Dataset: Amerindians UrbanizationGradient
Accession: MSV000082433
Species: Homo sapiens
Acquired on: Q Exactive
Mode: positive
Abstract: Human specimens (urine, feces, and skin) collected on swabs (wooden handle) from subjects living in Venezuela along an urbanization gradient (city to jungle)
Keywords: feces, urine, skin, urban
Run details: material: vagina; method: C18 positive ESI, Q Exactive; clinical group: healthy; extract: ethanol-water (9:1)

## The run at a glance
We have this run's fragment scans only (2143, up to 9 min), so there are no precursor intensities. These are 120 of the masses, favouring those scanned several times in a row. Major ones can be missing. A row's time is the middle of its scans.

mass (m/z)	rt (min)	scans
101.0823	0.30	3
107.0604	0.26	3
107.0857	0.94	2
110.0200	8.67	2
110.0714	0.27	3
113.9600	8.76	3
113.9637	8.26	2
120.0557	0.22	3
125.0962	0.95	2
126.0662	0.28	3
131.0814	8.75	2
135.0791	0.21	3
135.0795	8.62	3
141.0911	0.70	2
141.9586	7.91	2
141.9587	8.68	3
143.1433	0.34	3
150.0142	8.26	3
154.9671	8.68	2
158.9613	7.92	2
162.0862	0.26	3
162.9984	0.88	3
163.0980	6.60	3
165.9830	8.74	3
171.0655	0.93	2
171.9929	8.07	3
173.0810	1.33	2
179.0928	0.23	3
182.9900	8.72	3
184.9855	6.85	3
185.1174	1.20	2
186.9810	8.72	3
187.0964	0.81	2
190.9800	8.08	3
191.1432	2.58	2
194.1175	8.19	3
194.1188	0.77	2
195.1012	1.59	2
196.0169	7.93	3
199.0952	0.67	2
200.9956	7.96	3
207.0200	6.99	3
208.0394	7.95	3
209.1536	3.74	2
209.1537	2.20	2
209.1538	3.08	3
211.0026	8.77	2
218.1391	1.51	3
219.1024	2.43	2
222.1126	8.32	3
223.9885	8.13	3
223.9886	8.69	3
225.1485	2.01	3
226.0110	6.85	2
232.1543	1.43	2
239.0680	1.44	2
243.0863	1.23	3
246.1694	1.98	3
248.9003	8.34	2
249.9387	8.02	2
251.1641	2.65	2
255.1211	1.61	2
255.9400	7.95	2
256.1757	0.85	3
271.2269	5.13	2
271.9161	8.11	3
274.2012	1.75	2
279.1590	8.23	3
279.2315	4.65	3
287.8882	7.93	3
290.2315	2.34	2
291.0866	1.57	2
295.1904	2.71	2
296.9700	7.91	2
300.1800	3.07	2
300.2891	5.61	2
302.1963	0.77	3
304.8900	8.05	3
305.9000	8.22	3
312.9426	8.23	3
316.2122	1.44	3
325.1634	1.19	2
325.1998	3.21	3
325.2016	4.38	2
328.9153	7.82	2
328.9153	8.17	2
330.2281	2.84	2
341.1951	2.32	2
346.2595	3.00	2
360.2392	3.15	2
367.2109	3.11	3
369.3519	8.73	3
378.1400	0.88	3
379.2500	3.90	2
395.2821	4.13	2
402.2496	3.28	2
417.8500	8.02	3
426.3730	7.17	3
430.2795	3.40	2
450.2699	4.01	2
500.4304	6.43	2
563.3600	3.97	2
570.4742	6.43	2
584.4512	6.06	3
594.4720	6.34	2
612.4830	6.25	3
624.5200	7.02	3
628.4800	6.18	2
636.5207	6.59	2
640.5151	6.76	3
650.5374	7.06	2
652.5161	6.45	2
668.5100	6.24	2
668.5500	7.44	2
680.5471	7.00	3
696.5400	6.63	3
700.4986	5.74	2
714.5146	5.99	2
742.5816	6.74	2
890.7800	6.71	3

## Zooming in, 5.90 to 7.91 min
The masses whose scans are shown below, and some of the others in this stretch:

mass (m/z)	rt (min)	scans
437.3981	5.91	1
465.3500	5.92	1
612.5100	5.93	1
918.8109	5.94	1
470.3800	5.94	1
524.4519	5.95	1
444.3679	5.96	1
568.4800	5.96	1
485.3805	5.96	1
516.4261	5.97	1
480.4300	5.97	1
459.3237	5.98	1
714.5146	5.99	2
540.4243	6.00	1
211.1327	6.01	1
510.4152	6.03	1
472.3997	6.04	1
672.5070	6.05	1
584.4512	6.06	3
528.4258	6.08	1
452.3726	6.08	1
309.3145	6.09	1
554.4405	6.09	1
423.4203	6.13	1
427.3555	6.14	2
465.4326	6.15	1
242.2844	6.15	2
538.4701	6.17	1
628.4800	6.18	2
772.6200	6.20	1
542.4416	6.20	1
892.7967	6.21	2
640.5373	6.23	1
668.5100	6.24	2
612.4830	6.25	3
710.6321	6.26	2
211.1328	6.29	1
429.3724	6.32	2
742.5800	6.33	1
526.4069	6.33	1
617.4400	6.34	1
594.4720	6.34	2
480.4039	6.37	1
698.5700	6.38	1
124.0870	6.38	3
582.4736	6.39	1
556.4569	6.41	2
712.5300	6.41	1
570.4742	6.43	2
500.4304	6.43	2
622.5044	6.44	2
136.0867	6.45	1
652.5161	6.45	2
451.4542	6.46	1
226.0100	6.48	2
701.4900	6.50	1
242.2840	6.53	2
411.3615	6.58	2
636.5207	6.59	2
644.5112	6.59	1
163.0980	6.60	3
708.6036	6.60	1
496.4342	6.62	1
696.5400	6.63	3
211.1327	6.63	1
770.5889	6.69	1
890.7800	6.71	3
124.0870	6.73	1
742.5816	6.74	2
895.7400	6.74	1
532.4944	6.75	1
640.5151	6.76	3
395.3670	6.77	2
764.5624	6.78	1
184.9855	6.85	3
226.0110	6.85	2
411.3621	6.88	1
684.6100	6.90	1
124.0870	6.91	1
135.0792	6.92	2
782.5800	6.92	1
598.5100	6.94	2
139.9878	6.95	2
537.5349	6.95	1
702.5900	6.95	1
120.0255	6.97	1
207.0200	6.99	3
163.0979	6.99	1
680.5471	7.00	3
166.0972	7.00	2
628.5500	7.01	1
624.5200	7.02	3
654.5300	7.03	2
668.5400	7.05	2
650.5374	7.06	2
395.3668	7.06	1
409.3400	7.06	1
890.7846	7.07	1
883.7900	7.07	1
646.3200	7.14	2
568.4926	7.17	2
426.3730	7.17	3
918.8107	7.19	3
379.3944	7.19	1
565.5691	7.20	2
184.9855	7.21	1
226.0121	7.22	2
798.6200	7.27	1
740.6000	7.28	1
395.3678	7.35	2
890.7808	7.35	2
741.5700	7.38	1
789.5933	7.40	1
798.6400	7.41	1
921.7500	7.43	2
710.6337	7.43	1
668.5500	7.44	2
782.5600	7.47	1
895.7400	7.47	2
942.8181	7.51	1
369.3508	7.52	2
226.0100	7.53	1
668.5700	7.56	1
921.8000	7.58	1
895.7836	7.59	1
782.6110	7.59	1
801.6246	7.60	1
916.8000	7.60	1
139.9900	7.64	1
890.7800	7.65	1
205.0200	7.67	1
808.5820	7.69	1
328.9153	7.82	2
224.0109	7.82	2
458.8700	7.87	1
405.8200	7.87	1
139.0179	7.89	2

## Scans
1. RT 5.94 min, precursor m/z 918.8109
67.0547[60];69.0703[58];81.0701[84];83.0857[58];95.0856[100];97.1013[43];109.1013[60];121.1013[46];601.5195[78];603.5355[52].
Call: Ion formula probably C57H108NO7+.
Assigned peaks: 603.5355: C39H71O4+; 601.5195: C39H69O4+; 109.1013: C8H13+; 97.1013: C7H13+; 95.0856: C7H11+; 83.0857: C6H11+; 81.0701: C6H9+; 69.0703: C5H9+; 67.0547: C5H7+

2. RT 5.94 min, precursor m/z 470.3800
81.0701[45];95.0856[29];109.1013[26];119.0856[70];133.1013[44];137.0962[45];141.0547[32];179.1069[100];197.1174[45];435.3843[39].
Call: Fragments with one fitting formula: 119.0856 C9H11+, 109.1013 C8H13+, 95.0856 C7H11+, 81.0701 C6H9+. No formula scored well. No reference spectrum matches.

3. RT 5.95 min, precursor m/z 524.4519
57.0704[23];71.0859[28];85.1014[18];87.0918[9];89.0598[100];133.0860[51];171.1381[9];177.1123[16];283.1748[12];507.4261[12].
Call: Tentatively CCCCCCCCCCCCCCCCOCCOCCOCCOCCOCCOCCO or a related isomer (C28H58O7, [M+NH4]+). Estimated probability 0.64.
Assigned peaks: 507.4261: C28H59O7+ (loss of NH3); 283.1748: C12H27O7+; 171.1381: C10H19O2+; 85.1014: C6H13+; 71.0859: C5H11+; 57.0704: C4H9+

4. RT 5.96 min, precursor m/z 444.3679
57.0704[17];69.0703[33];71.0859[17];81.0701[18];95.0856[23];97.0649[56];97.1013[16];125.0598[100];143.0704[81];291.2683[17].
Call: C25H50NO5+; most likely C25H46O5 as [M+NH4]+. No structure assigned. Estimated probability 0.97.
Assigned peaks: 143.0704: C7H11O3+; 125.0598: C7H9O2+; 97.1013: C7H13+; 97.0649: C6H9O+; 95.0856: C7H11+; 81.0701: C6H9+; 71.0859: C5H11+; 69.0703: C5H9+; 57.0704: C4H9+

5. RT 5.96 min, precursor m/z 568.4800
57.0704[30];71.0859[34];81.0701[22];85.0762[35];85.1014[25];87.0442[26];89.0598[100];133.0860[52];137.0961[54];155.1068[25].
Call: Tentatively CCCCCCCCCCCCCCCCOCCOCCOCCOCCOCCOCCOCCO or a related isomer (C30H62O8, [M+NH4]+). Estimated probability 0.51.
Assigned peaks: 155.1068: C9H15O2+; 137.0961: C9H13O+; 87.0442: C4H7O2+; 85.1014: C6H13+; 81.0701: C6H9+; 71.0859: C5H11+; 57.0704: C4H9+
Chance of each structure for C30H62O8 [M+NH4]+: CCCCCCCCCCCCCCCCOCCOCCOCCOCCOCCOCCOCCO, p=0.38; other, p=0.62

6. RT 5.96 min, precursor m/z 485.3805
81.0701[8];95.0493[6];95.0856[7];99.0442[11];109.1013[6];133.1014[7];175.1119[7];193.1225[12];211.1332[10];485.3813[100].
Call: Tentatively 2-[2-[2-[2-(2-hexadecoxyethoxy)ethoxy]ethoxy]ethoxy]ethanol, CCCCCCCCCCCCCCCCOCCOCCOCCOCCOCCO or a related isomer (C26H54O6, [M+Na]+). This ion alone may not settle the call. Estimated probability 0.50.
Assigned peaks: 485.3813: C26H54NaO6+ precursor; 211.1332: C12H19O3+; 193.1225: C12H17O2+; 175.1119: C12H15O+; 109.1013: C8H13+; 99.0442: C5H7O2+; 95.0856: C7H11+; 95.0493: C6H7O+; 81.0701: C6H9+

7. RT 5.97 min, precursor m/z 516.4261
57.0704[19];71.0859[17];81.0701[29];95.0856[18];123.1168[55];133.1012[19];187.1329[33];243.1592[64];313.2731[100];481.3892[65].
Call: Ion formula probably C29H58NO6+.
Assigned peaks: 481.3892: C29H53O5+ (loss of H2O + NH3); 313.2731: C19H37O3+; 243.1592: C13H23O4+; 187.1329: C10H19O3+; 123.1168: C9H15+; 95.0856: C7H11+; 81.0701: C6H9+; 71.0859: C5H11+; 57.0704: C4H9+

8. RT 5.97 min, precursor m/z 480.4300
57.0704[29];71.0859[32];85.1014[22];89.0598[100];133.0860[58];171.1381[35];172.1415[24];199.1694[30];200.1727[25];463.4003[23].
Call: Tentatively 2-[2-[2-[2-(2-hexadecoxyethoxy)ethoxy]ethoxy]ethoxy]ethanol, CCCCCCCCCCCCCCCCOCCOCCOCCOCCOCCO or a related isomer (C26H54O6, [M+NH4]+). Estimated probability 0.51.
Assigned peaks: 463.4003: C26H55O6+ (loss of NH3); 199.1694: C12H23O2+; 171.1381: C10H19O2+; 85.1014: C6H13+; 71.0859: C5H11+; 57.0704: C4H9+
Chance of each structure for C26H54O6 [M+NH4]+: 2-[2-[2-[2-(2-hexadecoxyethoxy)ethoxy]ethoxy]ethoxy]ethanol, CCCCCCCCCCCCCCCCOCCOCCOCCOCCOCCO, p=0.35; other, p=0.65

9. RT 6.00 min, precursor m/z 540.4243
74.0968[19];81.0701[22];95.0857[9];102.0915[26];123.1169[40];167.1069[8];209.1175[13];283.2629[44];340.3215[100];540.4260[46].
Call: C31H58NO6+; most likely C31H57NO6 as [M+H]+. No structure assigned. Estimated probability 0.91.
Assigned peaks: 540.4260: C31H58NO6+ precursor; 340.3215: C21H42NO2+; 283.2629: C18H35O2+; 209.1175: C12H17O3+; 167.1069: C10H15O2+; 123.1169: C9H15+; 102.0915: C5H12NO+; 95.0857: C7H11+; 81.0701: C6H9+; 74.0968: C4H12N+
Chance of each structure for C31H57NO6 [M+H]+: CCCCCCCCCCCCCCCC(=O)OCCN1C(C)(C)CC(OC(=O)CCC(=O)O)CC1(C)C (in silico), p=0.23; other, p=0.77

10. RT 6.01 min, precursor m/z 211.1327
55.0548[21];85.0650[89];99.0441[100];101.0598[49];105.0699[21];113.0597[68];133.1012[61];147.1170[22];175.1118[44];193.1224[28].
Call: Composition C12H19O3+; not identified further. Estimated probability 1.00.
Assigned peaks: 193.1224: C12H17O2+ (loss of H2O); 175.1118: C12H15O+ (loss of 2 H2O); 147.1170: C11H15+ (loss of CH2O2 + H2O); 113.0597: C6H9O2+ (loss of C6H10O); 105.0699: C8H9+ (loss of C4H10O3); 101.0598: C5H9O2+ (loss of C7H10O); 99.0441: C5H7O2+ (loss of C7H12O); 85.0650: C5H9O+ (loss of C7H10O2); 55.0548: C4H7+ (loss of C8H12O3)

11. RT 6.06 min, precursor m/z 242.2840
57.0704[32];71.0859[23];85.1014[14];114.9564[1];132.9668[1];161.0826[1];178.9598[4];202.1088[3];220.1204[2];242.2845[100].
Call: Composition C16H36N+; not identified further. Estimated probability 1.00.
Assigned peaks: 242.2845: C16H36N+ precursor; 85.1014: C6H13+ (loss of C10H23N); 71.0859: C5H11+ (loss of C11H25N); 57.0704: C4H9+ (loss of C12H27N)

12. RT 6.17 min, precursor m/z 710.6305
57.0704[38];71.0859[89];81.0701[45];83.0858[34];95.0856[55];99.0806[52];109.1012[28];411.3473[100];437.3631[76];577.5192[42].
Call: triacylglycerol; TG 40:1; C43H80O6; [M+NH4]+.
Assigned peaks: 577.5192: C37H69O4+ (loss of C6H15NO2); 437.3631: C27H49O4+; 411.3473: C25H47O4+; 109.1012: C8H13+; 99.0806: C6H11O+; 95.0856: C7H11+; 83.0858: C6H11+; 81.0701: C6H9+; 71.0859: C5H11+; 57.0704: C4H9+

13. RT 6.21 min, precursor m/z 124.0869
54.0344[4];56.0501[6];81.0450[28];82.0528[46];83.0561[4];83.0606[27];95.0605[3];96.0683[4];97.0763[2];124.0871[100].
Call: Composition C6H10N3+; not identified further. Estimated probability 1.00.
Assigned peaks: 124.0871: C6H10N3+ precursor; 97.0763: C5H9N2+ (loss of HCN); 95.0605: C5H7N2+ (loss of CH3N); 83.0606: C4H7N2+ (loss of C2H3N); 81.0450: C4H5N2+ (loss of C2H5N); 56.0501: C3H6N+ (loss of C3H4N2); 54.0344: C3H4N+ (loss of C3H6N2)

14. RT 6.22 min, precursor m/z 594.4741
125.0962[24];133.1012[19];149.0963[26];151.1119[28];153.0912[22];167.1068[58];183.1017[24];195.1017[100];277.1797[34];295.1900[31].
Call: C35H64NO6+; most likely C35H60O6 as [M+NH4]+. No structure assigned. Estimated probability 0.94.
Assigned peaks: 295.1900: C17H27O4+; 277.1797: C17H25O3+; 195.1017: C11H15O3+; 183.1017: C10H15O3+; 167.1068: C10H15O2+; 153.0912: C9H13O2+; 151.1119: C10H15O+; 149.0963: C10H13O+

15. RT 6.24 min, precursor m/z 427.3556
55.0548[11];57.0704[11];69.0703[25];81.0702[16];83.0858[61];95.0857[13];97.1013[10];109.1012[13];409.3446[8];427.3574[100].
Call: C29H47O2+; most likely C29H46O2 as [M+H]+. No structure assigned. Estimated probability 0.94.
Assigned peaks: 427.3574: C29H47O2+ precursor; 409.3446: C29H45O+ (loss of H2O); 109.1012: C8H13+; 97.1013: C7H13+; 95.0857: C7H11+; 83.0858: C6H11+; 81.0702: C6H9+; 69.0703: C5H9+; 57.0704: C4H9+; 55.0548: C4H7+
Chance of each structure for C29H46O2 [M+H]+: 6-Hydroxystigmasta-4,22-dien-3-one, CCC(C=CC(C)C1CCC2C3CC(O)C4=CC(=O)CCC4(C)C3CCC12C)C(C)C, p=0.10; 7-Oxostigmasterol, CCC(C=CC(C)C1CCC2C3C(=O)C=C4CC(O)CCC4(C)C3CCC12C)C(C)C, p=0.10; CCC(C=CC(C)C1CCC2C3CC(=O)C4CC5OC5CC4(C)C3CCC12C)C(C)C, p=0.07; CCC(C=CC(C)C1CCC2C3CC=C4CC(O)CC(=O)C4(C)C3CCC12C)C(C)C, p=0.04; other, p=0.69

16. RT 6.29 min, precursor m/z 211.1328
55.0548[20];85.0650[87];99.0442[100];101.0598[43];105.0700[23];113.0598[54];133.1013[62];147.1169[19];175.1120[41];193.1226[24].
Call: Composition C12H19O3+; not identified further. Estimated probability 1.00.
Assigned peaks: 193.1226: C12H17O2+ (loss of H2O); 175.1120: C12H15O+ (loss of 2 H2O); 147.1169: C11H15+ (loss of CH2O2 + H2O); 113.0598: C6H9O2+ (loss of C6H10O); 105.0700: C8H9+ (loss of C4H10O3); 101.0598: C5H9O2+ (loss of C7H10O); 99.0442: C5H7O2+ (loss of C7H12O); 85.0650: C5H9O+ (loss of C7H10O2); 55.0548: C4H7+ (loss of C8H12O3)

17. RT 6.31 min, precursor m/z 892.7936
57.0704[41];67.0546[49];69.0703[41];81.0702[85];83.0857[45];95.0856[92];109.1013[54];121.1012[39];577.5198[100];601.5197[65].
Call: Composition C55H106NO7+; not identified further. Estimated probability 0.92.
Assigned peaks: 577.5198: C37H69O4+; 109.1013: C8H13+; 95.0856: C7H11+; 83.0857: C6H11+; 81.0702: C6H9+; 69.0703: C5H9+; 67.0546: C5H7+; 57.0704: C4H9+

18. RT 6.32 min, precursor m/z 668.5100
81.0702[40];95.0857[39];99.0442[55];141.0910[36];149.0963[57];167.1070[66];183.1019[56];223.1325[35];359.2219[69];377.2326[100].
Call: Ion formula probably C38H70NO8+. Estimated probability 0.78.
Assigned peaks: 359.2219: C22H31O4+; 223.1325: C13H19O3+; 183.1019: C10H15O3+; 167.1070: C10H15O2+; 149.0963: C10H13O+; 141.0910: C8H13O2+; 99.0442: C5H7O2+; 95.0857: C7H11+; 81.0702: C6H9+

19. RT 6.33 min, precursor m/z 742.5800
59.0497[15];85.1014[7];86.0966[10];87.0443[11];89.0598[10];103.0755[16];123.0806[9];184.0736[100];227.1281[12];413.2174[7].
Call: Tentatively the lipid PC O-34:3 (C42H80NO7P, [M+H]+). This scan alone may not settle the call. Estimated probability 0.52.
Assigned peaks: 227.1281: C12H19O4+; 184.0736: C5H15NO4P+; 103.0755: C5H11O2+; 87.0443: C4H7O2+; 86.0966: C5H12N+; 85.1014: C6H13+; 59.0497: C3H7O+

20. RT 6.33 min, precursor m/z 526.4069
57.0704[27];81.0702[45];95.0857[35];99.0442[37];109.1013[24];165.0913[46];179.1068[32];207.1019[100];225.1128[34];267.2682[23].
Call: C30H56NO6+; most likely C30H52O6 as [M+NH4]+. No structure assigned. This scan alone may not settle the call. Estimated probability 0.87.
Assigned peaks: 267.2682: C18H35O+; 225.1128: C12H17O4+; 207.1019: C12H15O3+; 179.1068: C11H15O2+; 165.0913: C10H13O2+; 109.1013: C8H13+; 99.0442: C5H7O2+; 95.0857: C7H11+; 81.0702: C6H9+; 57.0704: C4H9+

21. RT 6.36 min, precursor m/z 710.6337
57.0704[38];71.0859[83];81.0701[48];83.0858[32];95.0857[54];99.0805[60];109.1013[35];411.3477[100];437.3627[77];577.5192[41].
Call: C43H84NO6+; most likely C43H80O6 as [M+NH4]+. No structure assigned. Estimated probability 0.97.
Assigned peaks: 577.5192: C37H69O4+ (loss of C6H15NO2); 437.3627: C27H49O4+; 411.3477: C25H47O4+; 109.1013: C8H13+; 99.0805: C6H11O+; 95.0857: C7H11+; 83.0858: C6H11+; 81.0701: C6H9+; 71.0859: C5H11+; 57.0704: C4H9+

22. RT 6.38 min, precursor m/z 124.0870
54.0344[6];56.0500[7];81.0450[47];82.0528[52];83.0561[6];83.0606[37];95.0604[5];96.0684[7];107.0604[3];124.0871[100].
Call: Composition C6H10N3+; not identified further. Estimated probability 1.00.
Assigned peaks: 124.0871: C6H10N3+ precursor; 107.0604: C6H7N2+ (loss of NH3); 95.0604: C5H7N2+ (loss of CH3N); 83.0606: C4H7N2+ (loss of C2H3N); 81.0450: C4H5N2+ (loss of C2H5N); 56.0500: C3H6N+ (loss of C3H4N2); 54.0344: C3H4N+ (loss of C3H6N2)

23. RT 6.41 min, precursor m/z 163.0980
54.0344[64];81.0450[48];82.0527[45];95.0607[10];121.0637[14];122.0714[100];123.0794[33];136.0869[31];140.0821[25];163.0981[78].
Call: Composition C8H11N4+; not identified further. Estimated probability 1.00.
Assigned peaks: 163.0981: C8H11N4+ precursor; 136.0869: C7H10N3+ (loss of HCN); 122.0714: C6H8N3+ (loss of C2H3N); 121.0637: C6H7N3+•; 95.0607: C5H7N2+ (loss of C3H4N2); 81.0450: C4H5N2+ (loss of C4H6N2); 54.0344: C3H4N+ (loss of C5H7N3)

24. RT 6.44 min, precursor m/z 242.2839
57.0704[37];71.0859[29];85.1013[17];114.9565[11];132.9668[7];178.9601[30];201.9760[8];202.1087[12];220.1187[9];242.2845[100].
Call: Composition C16H36N+; not identified further. Estimated probability 1.00. Class: Organonitrogen compounds.
Assigned peaks: 242.2845: C16H36N+ precursor; 85.1013: C6H13+ (loss of C10H23N); 71.0859: C5H11+ (loss of C11H25N); 57.0704: C4H9+ (loss of C12H27N)

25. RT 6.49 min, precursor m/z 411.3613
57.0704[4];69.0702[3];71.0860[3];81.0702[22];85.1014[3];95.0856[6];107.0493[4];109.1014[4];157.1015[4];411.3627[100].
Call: Composition C29H47O+; not identified further. Estimated probability 1.00. Class: Steroids and steroid derivatives.
Assigned peaks: 411.3627: C29H47O+ precursor; 157.1015: C12H13+; 109.1014: C8H13+; 107.0493: C7H7O+; 95.0856: C7H11+; 85.1014: C6H13+; 81.0702: C6H9+; 71.0860: C5H11+; 69.0702: C5H9+; 57.0704: C4H9+

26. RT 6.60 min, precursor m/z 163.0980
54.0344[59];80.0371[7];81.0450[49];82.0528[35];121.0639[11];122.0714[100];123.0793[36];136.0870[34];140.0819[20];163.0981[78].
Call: Composition C8H11N4+; not identified further. Estimated probability 1.00.
Assigned peaks: 163.0981: C8H11N4+ precursor; 136.0870: C7H10N3+ (loss of HCN); 122.0714: C6H8N3+ (loss of C2H3N); 121.0639: C6H7N3+•; 81.0450: C4H5N2+ (loss of C4H6N2); 54.0344: C3H4N+ (loss of C5H7N3)

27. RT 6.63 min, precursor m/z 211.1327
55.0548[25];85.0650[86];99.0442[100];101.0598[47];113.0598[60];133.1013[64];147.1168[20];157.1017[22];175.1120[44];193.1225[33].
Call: Composition C12H19O3+; not identified further. Estimated probability 1.00.
Assigned peaks: 193.1225: C12H17O2+ (loss of H2O); 175.1120: C12H15O+ (loss of 2 H2O); 157.1017: C12H13+ (loss of 3 H2O); 147.1168: C11H15+ (loss of CH2O2 + H2O); 113.0598: C6H9O2+ (loss of C6H10O); 101.0598: C5H9O2+ (loss of C7H10O); 99.0442: C5H7O2+ (loss of C7H12O); 85.0650: C5H9O+ (loss of C7H10O2); 55.0548: C4H7+ (loss of C8H12O3)

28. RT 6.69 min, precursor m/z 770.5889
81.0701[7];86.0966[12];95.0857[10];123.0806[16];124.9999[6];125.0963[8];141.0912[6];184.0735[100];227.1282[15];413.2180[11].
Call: Fragments with one fitting formula: 95.0857 C7H11+, 86.0966 C5H12N+, 81.0701 C6H9+. No formula scored well. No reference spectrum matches.

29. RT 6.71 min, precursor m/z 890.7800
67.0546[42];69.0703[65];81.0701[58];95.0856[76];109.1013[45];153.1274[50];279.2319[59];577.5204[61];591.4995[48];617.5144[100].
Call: C55H104NO7+; most likely C55H100O7 as [M+NH4]+. No structure assigned. Estimated probability 0.94. Class: Glycerolipids.
Assigned peaks: 617.5144: C39H69O5+; 591.4995: C37H67O5+; 577.5204: C37H69O4+; 279.2319: C18H31O2+; 153.1274: C10H17O+; 109.1013: C8H13+; 95.0856: C7H11+; 81.0701: C6H9+; 69.0703: C5H9+; 67.0546: C5H7+

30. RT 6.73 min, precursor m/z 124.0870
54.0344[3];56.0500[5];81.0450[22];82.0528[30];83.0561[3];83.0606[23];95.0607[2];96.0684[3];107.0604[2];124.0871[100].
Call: Composition C6H10N3+; not identified further. Estimated probability 1.00.
Assigned peaks: 124.0871: C6H10N3+ precursor; 107.0604: C6H7N2+ (loss of NH3); 95.0607: C5H7N2+ (loss of CH3N); 83.0606: C4H7N2+ (loss of C2H3N); 81.0450: C4H5N2+ (loss of C2H5N); 56.0500: C3H6N+ (loss of C3H4N2); 54.0344: C3H4N+ (loss of C3H6N2)

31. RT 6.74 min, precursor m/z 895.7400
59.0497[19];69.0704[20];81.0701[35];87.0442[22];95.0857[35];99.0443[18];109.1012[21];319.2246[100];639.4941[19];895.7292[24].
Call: Appears at about the same time as scan 29, and together they fit one molecule, C55H100O7, as [M+NH4]+ there and [M+Na]+ here. So this ion is probably C55H100NaO7+.
Assigned peaks: 895.7292: C55H100NaO7+ precursor; 639.4941: C39H68NaO5+; 319.2246: C18H32NaO3+; 109.1012: C8H13+; 99.0443: C5H7O2+; 95.0857: C7H11+; 87.0442: C4H7O2+; 81.0701: C6H9+; 69.0704: C5H9+; 59.0497: C3H7O+

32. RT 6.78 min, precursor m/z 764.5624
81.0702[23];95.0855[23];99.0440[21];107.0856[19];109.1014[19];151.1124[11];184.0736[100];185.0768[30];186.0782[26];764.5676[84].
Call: Level 3: PC O-36:6 | C44H78NO7P | [M+H]+.
Assigned peaks: 764.5676: C44H79NO7P+ precursor; 184.0736: C5H15NO4P+; 151.1124: C10H15O+; 109.1014: C8H13+; 107.0856: C8H11+; 99.0440: C5H7O2+; 95.0855: C7H11+; 81.0702: C6H9+

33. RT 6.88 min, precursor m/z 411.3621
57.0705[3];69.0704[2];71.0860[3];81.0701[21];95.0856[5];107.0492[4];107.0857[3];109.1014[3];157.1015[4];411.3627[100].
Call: Composition C29H47O+; not identified further. Estimated probability 1.00.
Assigned peaks: 411.3627: C29H47O+ precursor; 157.1015: C12H13+; 109.1014: C8H13+; 107.0857: C8H11+; 107.0492: C7H7O+; 95.0856: C7H11+; 81.0701: C6H9+; 71.0860: C5H11+; 69.0704: C5H9+; 57.0705: C4H9+

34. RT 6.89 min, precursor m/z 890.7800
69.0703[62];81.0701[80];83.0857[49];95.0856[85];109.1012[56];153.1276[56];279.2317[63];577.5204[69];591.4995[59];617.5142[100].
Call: C55H104NO7+; most likely C55H100O7 as [M+NH4]+. No structure assigned. Estimated probability 0.94.
Assigned peaks: 617.5142: C39H69O5+; 591.4995: C37H67O5+; 577.5204: C37H69O4+; 279.2317: C18H31O2+; 153.1276: C10H17O+; 109.1012: C8H13+; 95.0856: C7H11+; 83.0857: C6H11+; 81.0701: C6H9+; 69.0703: C5H9+

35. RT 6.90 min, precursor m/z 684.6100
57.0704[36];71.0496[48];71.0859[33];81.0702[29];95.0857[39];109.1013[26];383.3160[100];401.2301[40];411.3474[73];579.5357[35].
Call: C41H82NO6+; most likely C41H78O6 as [M+NH4]+. No structure assigned. Estimated probability 0.96.
Assigned peaks: 579.5357: C37H71O4+ (loss of C4H11NO2); 411.3474: C25H47O4+; 383.3160: C23H43O4+; 109.1013: C8H13+; 95.0857: C7H11+; 81.0702: C6H9+; 71.0859: C5H11+; 71.0496: C4H7O+; 57.0704: C4H9+

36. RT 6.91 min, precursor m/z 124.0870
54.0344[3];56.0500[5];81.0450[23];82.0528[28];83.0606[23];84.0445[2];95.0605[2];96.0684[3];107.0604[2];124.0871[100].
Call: Composition C6H10N3+; not identified further. Estimated probability 1.00.
Assigned peaks: 124.0871: C6H10N3+ precursor; 107.0604: C6H7N2+ (loss of NH3); 95.0605: C5H7N2+ (loss of CH3N); 83.0606: C4H7N2+ (loss of C2H3N); 81.0450: C4H5N2+ (loss of C2H5N); 56.0500: C3H6N+ (loss of C3H4N2); 54.0344: C3H4N+ (loss of C3H6N2)

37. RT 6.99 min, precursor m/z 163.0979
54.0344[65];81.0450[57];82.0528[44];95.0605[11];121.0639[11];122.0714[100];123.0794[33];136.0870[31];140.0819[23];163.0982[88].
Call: Composition C8H11N4+; not identified further. Estimated probability 1.00.
Assigned peaks: 163.0982: C8H11N4+ precursor; 136.0870: C7H10N3+ (loss of HCN); 122.0714: C6H8N3+ (loss of C2H3N); 121.0639: C6H7N3+•; 95.0605: C5H7N2+ (loss of C3H4N2); 81.0450: C4H5N2+ (loss of C4H6N2); 54.0344: C3H4N+ (loss of C5H7N3)

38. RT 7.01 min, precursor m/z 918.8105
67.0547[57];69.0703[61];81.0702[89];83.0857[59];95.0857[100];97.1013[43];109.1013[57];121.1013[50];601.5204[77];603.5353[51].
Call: Ion formula probably C57H108NO7+.
Assigned peaks: 603.5353: C39H71O4+; 601.5204: C39H69O4+; 109.1013: C8H13+; 97.1013: C7H13+; 95.0857: C7H11+; 83.0857: C6H11+; 81.0702: C6H9+; 69.0703: C5H9+; 67.0547: C5H7+

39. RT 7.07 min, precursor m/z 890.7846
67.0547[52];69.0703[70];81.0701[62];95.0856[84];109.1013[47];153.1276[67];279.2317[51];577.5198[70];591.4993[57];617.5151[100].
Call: C55H104NO7+; most likely C55H100O7 as [M+NH4]+. No structure assigned. Estimated probability 0.94. Class: Glycerolipids.
Assigned peaks: 617.5151: C39H69O5+; 591.4993: C37H67O5+; 577.5198: C37H69O4+; 279.2317: C18H31O2+; 153.1276: C10H17O+; 109.1013: C8H13+; 95.0856: C7H11+; 81.0701: C6H9+; 69.0703: C5H9+; 67.0547: C5H7+

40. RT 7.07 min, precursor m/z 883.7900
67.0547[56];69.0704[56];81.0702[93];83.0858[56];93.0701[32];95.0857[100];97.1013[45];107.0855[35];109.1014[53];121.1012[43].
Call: Fragments with one fitting formula: 109.1014 C8H13+, 107.0855 C8H11+, 97.1013 C7H13+, 95.0857 C7H11+, 93.0701 C7H9+, 83.0858 C6H11+, 81.0702 C6H9+, 69.0704 C5H9+, 67.0547 C5H7+. No formula scored well. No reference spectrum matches.

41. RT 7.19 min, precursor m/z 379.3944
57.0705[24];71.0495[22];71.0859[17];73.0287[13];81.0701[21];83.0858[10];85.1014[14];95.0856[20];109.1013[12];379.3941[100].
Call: Composition C26H51O+; not identified further. Estimated probability 0.95.
Assigned peaks: 379.3941: C26H51O+ precursor; 109.1013: C8H13+; 95.0856: C7H11+; 85.1014: C6H13+; 83.0858: C6H11+; 81.0701: C6H9+; 71.0859: C5H11+; 71.0495: C4H7O+; 57.0705: C4H9+
Chance of each structure for C26H50O [M+H]+: hexacos-3-en-2-one, CCCCCCCCCCCCCCCCCCCCCCC=CC(C)=O, p=0.42; other, p=0.58

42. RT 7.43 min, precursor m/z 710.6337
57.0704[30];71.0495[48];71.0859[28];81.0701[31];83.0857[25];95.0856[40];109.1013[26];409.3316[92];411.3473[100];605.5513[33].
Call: Lipid: TG 40:1 (C43H80O6, [M+NH4]+).
Assigned peaks: 605.5513: C39H73O4+ (loss of C4H11NO2); 411.3473: C25H47O4+; 409.3316: C25H45O4+; 109.1013: C8H13+; 95.0856: C7H11+; 83.0857: C6H11+; 81.0701: C6H9+; 71.0859: C5H11+; 71.0495: C4H7O+; 57.0704: C4H9+

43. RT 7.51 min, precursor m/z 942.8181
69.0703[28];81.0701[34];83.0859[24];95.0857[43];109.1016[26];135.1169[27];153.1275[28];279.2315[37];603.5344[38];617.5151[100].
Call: Fragments with one fitting formula: 135.1169 C10H15+, 109.1016 C8H13+, 95.0857 C7H11+, 83.0859 C6H11+, 81.0701 C6H9+, 69.0703 C5H9+. No formula scored well. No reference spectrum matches.

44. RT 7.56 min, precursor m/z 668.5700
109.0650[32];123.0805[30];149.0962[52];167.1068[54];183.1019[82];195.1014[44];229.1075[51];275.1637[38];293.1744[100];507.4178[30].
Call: Ranked ion formulas (unconfirmed): C35H79N3O6P+ 0.09. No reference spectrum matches.

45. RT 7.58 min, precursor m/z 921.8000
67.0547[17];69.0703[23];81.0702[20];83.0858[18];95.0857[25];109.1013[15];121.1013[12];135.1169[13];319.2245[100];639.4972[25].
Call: Fragments with one fitting formula: 135.1169 C10H15+, 109.1013 C8H13+, 95.0857 C7H11+, 83.0858 C6H11+, 81.0702 C6H9+, 69.0703 C5H9+, 67.0547 C5H7+. No formula scored well. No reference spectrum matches.

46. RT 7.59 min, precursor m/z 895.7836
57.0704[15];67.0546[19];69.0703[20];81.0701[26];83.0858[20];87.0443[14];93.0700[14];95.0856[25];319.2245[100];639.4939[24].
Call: Fragments with one fitting formula: 95.0856 C7H11+, 93.0700 C7H9+, 87.0443 C4H7O2+, 83.0858 C6H11+, 81.0701 C6H9+, 69.0703 C5H9+, 67.0546 C5H7+, 57.0704 C4H9+. No formula scored well. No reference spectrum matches.

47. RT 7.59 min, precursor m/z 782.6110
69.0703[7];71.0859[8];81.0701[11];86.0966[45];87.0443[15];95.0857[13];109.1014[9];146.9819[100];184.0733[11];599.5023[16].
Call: Fragments with one fitting formula: 109.1014 C8H13+, 95.0857 C7H11+, 87.0443 C4H7O2+, 86.0966 C5H12N+, 81.0701 C6H9+, 71.0859 C5H11+, 69.0703 C5H9+. No formula scored well. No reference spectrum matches.

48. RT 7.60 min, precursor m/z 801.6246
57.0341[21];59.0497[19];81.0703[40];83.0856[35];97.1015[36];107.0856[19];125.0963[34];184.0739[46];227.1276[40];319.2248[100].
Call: Fragments with one fitting formula: 107.0856 C8H11+, 97.1015 C7H13+, 83.0856 C6H11+, 81.0703 C6H9+, 59.0497 C3H7O+, 57.0341 C3H5O+. No formula scored well. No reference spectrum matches.

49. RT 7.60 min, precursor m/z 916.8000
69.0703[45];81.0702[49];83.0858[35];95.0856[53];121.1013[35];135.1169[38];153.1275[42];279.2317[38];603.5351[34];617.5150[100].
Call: Ion formula probably C57H106NO7+.
Assigned peaks: 617.5150: C39H69O5+; 603.5351: C39H71O4+; 279.2317: C18H31O2+; 153.1275: C10H17O+; 135.1169: C10H15+; 95.0856: C7H11+; 83.0858: C6H11+; 81.0702: C6H9+; 69.0703: C5H9+

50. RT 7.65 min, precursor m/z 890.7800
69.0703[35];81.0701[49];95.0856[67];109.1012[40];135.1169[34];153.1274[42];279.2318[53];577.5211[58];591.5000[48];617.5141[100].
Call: Ion formula probably C55H104NO7+.
Assigned peaks: 617.5141: C39H69O5+; 591.5000: C37H67O5+; 577.5211: C37H69O4+; 279.2318: C18H31O2+; 153.1274: C10H17O+; 135.1169: C10H15+; 109.1012: C8H13+; 95.0856: C7H11+; 81.0701: C6H9+; 69.0703: C5H9+

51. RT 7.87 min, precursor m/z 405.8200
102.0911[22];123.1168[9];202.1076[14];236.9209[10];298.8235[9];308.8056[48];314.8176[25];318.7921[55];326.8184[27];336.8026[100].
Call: Reads as inorganic or metal-containing ion. Estimated probability 0.80.

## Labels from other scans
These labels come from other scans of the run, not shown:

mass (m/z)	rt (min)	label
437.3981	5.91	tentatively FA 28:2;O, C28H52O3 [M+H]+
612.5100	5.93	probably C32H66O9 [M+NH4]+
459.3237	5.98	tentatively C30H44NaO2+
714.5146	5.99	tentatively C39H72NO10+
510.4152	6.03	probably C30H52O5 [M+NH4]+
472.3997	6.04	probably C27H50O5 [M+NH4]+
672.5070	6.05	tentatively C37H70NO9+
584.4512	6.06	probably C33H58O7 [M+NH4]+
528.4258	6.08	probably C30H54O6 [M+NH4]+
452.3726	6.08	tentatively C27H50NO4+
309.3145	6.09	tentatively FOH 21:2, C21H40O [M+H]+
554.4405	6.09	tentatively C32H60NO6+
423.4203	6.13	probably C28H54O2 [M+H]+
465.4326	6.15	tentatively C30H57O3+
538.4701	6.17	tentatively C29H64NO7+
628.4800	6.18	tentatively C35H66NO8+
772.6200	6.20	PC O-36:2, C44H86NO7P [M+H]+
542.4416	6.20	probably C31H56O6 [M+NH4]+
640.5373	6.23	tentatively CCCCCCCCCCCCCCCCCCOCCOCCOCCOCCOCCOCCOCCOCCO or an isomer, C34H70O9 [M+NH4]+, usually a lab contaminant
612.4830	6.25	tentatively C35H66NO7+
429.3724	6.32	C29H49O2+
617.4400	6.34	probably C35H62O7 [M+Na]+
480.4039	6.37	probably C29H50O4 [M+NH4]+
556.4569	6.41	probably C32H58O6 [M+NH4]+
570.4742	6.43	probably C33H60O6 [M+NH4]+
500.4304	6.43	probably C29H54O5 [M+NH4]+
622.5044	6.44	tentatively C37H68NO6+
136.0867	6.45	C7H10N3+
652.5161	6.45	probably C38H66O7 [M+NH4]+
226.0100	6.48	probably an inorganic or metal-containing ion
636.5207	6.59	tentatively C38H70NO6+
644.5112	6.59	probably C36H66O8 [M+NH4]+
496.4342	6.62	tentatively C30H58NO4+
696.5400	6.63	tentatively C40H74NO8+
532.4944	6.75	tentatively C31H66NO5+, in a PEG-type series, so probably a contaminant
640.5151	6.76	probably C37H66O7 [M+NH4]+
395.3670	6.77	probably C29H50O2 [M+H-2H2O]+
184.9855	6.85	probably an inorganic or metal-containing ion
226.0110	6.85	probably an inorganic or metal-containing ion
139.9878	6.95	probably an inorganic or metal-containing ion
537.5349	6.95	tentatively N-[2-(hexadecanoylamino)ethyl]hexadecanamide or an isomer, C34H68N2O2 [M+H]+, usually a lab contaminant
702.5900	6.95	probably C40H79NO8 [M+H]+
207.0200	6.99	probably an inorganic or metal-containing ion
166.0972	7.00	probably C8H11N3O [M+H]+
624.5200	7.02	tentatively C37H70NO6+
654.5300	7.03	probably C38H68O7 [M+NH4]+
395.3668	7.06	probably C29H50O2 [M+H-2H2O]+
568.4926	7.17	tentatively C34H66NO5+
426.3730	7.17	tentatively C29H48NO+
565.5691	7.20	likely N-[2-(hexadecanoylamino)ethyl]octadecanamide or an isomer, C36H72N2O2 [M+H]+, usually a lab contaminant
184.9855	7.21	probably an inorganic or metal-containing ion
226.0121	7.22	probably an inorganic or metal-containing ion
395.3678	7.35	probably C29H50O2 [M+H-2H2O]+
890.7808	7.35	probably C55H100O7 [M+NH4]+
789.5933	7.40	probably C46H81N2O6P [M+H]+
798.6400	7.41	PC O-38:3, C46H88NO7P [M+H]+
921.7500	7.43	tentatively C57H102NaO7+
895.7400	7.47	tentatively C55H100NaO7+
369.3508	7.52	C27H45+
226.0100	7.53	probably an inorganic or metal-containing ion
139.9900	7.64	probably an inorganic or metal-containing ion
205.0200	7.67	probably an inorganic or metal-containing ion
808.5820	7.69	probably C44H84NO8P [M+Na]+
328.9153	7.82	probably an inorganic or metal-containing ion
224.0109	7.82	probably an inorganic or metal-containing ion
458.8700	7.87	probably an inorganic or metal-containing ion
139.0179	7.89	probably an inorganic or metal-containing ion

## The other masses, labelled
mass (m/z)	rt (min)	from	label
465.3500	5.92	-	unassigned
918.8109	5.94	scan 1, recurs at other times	tentatively C57H108NO7+ (perhaps background, or a peak's tail)
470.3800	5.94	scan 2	unassigned
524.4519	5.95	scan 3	tentatively CCCCCCCCCCCCCCCCOCCOCCOCCOCCOCCOCCO or an isomer, C28H58O7 [M+NH4]+, usually a lab contaminant
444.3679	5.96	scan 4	probably C25H46O5 [M+NH4]+
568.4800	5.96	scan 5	tentatively CCCCCCCCCCCCCCCCOCCOCCOCCOCCOCCOCCOCCO or an isomer, C30H62O8 [M+NH4]+, usually a lab contaminant
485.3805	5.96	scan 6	tentatively 2-[2-[2-[2-(2-hexadecoxyethoxy)ethoxy]ethoxy]ethoxy]ethanol or an isomer, C26H54O6 [M+Na]+, usually a lab contaminant
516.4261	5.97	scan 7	tentatively C29H58NO6+
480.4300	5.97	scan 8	tentatively 2-[2-[2-[2-(2-hexadecoxyethoxy)ethoxy]ethoxy]ethoxy]ethanol or an isomer, C26H54O6 [M+NH4]+, usually a lab contaminant
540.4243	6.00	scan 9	probably C31H57NO6 [M+H]+
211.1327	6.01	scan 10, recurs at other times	C12H19O3+ (perhaps background, or a peak's tail)
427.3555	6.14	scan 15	probably C29H46O2 [M+H]+
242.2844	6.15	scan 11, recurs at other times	C16H36N+ (perhaps background, or a peak's tail)
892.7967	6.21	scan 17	C55H106NO7+
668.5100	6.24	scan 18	tentatively C38H70NO8+
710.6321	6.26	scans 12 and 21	TG 40:1, C43H80O6 [M+NH4]+
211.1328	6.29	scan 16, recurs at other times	C12H19O3+ (perhaps background, or a peak's tail)
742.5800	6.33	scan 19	tentatively PC O-34:3, C42H80NO7P [M+H]+
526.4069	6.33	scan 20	probably C30H52O6 [M+NH4]+
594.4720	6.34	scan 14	probably C35H60O6 [M+NH4]+
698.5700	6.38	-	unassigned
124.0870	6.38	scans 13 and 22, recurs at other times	C6H10N3+ (perhaps background, or a peak's tail)
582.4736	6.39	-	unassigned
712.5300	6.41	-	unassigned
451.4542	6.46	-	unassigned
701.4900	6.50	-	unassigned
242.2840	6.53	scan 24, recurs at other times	C16H36N+ (perhaps background, or a peak's tail)
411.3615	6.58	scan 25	C29H47O+
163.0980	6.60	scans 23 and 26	C8H11N4+
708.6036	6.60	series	probably an ethoxylated polymer, one of a series 44.026 Da apart in neutral mass
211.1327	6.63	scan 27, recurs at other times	C12H19O3+ (perhaps background, or a peak's tail)
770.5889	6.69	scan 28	unassigned
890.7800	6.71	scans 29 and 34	probably C55H100O7 [M+NH4]+
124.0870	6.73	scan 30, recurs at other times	C6H10N3+ (perhaps background, or a peak's tail)
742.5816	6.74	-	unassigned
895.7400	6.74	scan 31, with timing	probably [M+Na]+ of the molecule that gives 890.7800 (C55H100O7)
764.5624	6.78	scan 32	PC O-36:6, C44H78NO7P [M+H]+
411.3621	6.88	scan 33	C29H47O+
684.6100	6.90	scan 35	probably C41H78O6 [M+NH4]+
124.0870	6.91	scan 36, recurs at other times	C6H10N3+ (perhaps background, or a peak's tail)
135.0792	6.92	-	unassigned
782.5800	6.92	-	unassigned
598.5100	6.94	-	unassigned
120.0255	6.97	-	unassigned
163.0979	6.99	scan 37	C8H11N4+
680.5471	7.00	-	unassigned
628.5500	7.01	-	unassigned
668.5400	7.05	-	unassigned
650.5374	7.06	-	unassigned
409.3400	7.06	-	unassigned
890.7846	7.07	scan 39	probably C55H100O7 [M+NH4]+
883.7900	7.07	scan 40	unassigned
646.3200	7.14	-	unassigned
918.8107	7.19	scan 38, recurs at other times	tentatively C57H108NO7+ (perhaps background, or a peak's tail)
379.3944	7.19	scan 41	C26H51O+
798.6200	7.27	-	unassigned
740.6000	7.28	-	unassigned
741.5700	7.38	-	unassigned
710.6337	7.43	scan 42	TG 40:1, C43H80O6 [M+NH4]+
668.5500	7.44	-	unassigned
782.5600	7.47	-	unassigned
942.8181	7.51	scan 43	unassigned
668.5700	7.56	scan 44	unassigned
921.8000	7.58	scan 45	unassigned
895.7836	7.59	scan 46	unassigned
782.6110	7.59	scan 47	unassigned
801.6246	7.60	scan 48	unassigned
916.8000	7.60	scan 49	tentatively C57H106NO7+
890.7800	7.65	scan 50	tentatively C55H104NO7+
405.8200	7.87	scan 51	probably an inorganic or metal-containing ion

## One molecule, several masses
- At 6.71 min, 2 masses probably come from one molecule, C55H100O7: 890.7800 [M+NH4]+ and 895.7400 [M+Na]+.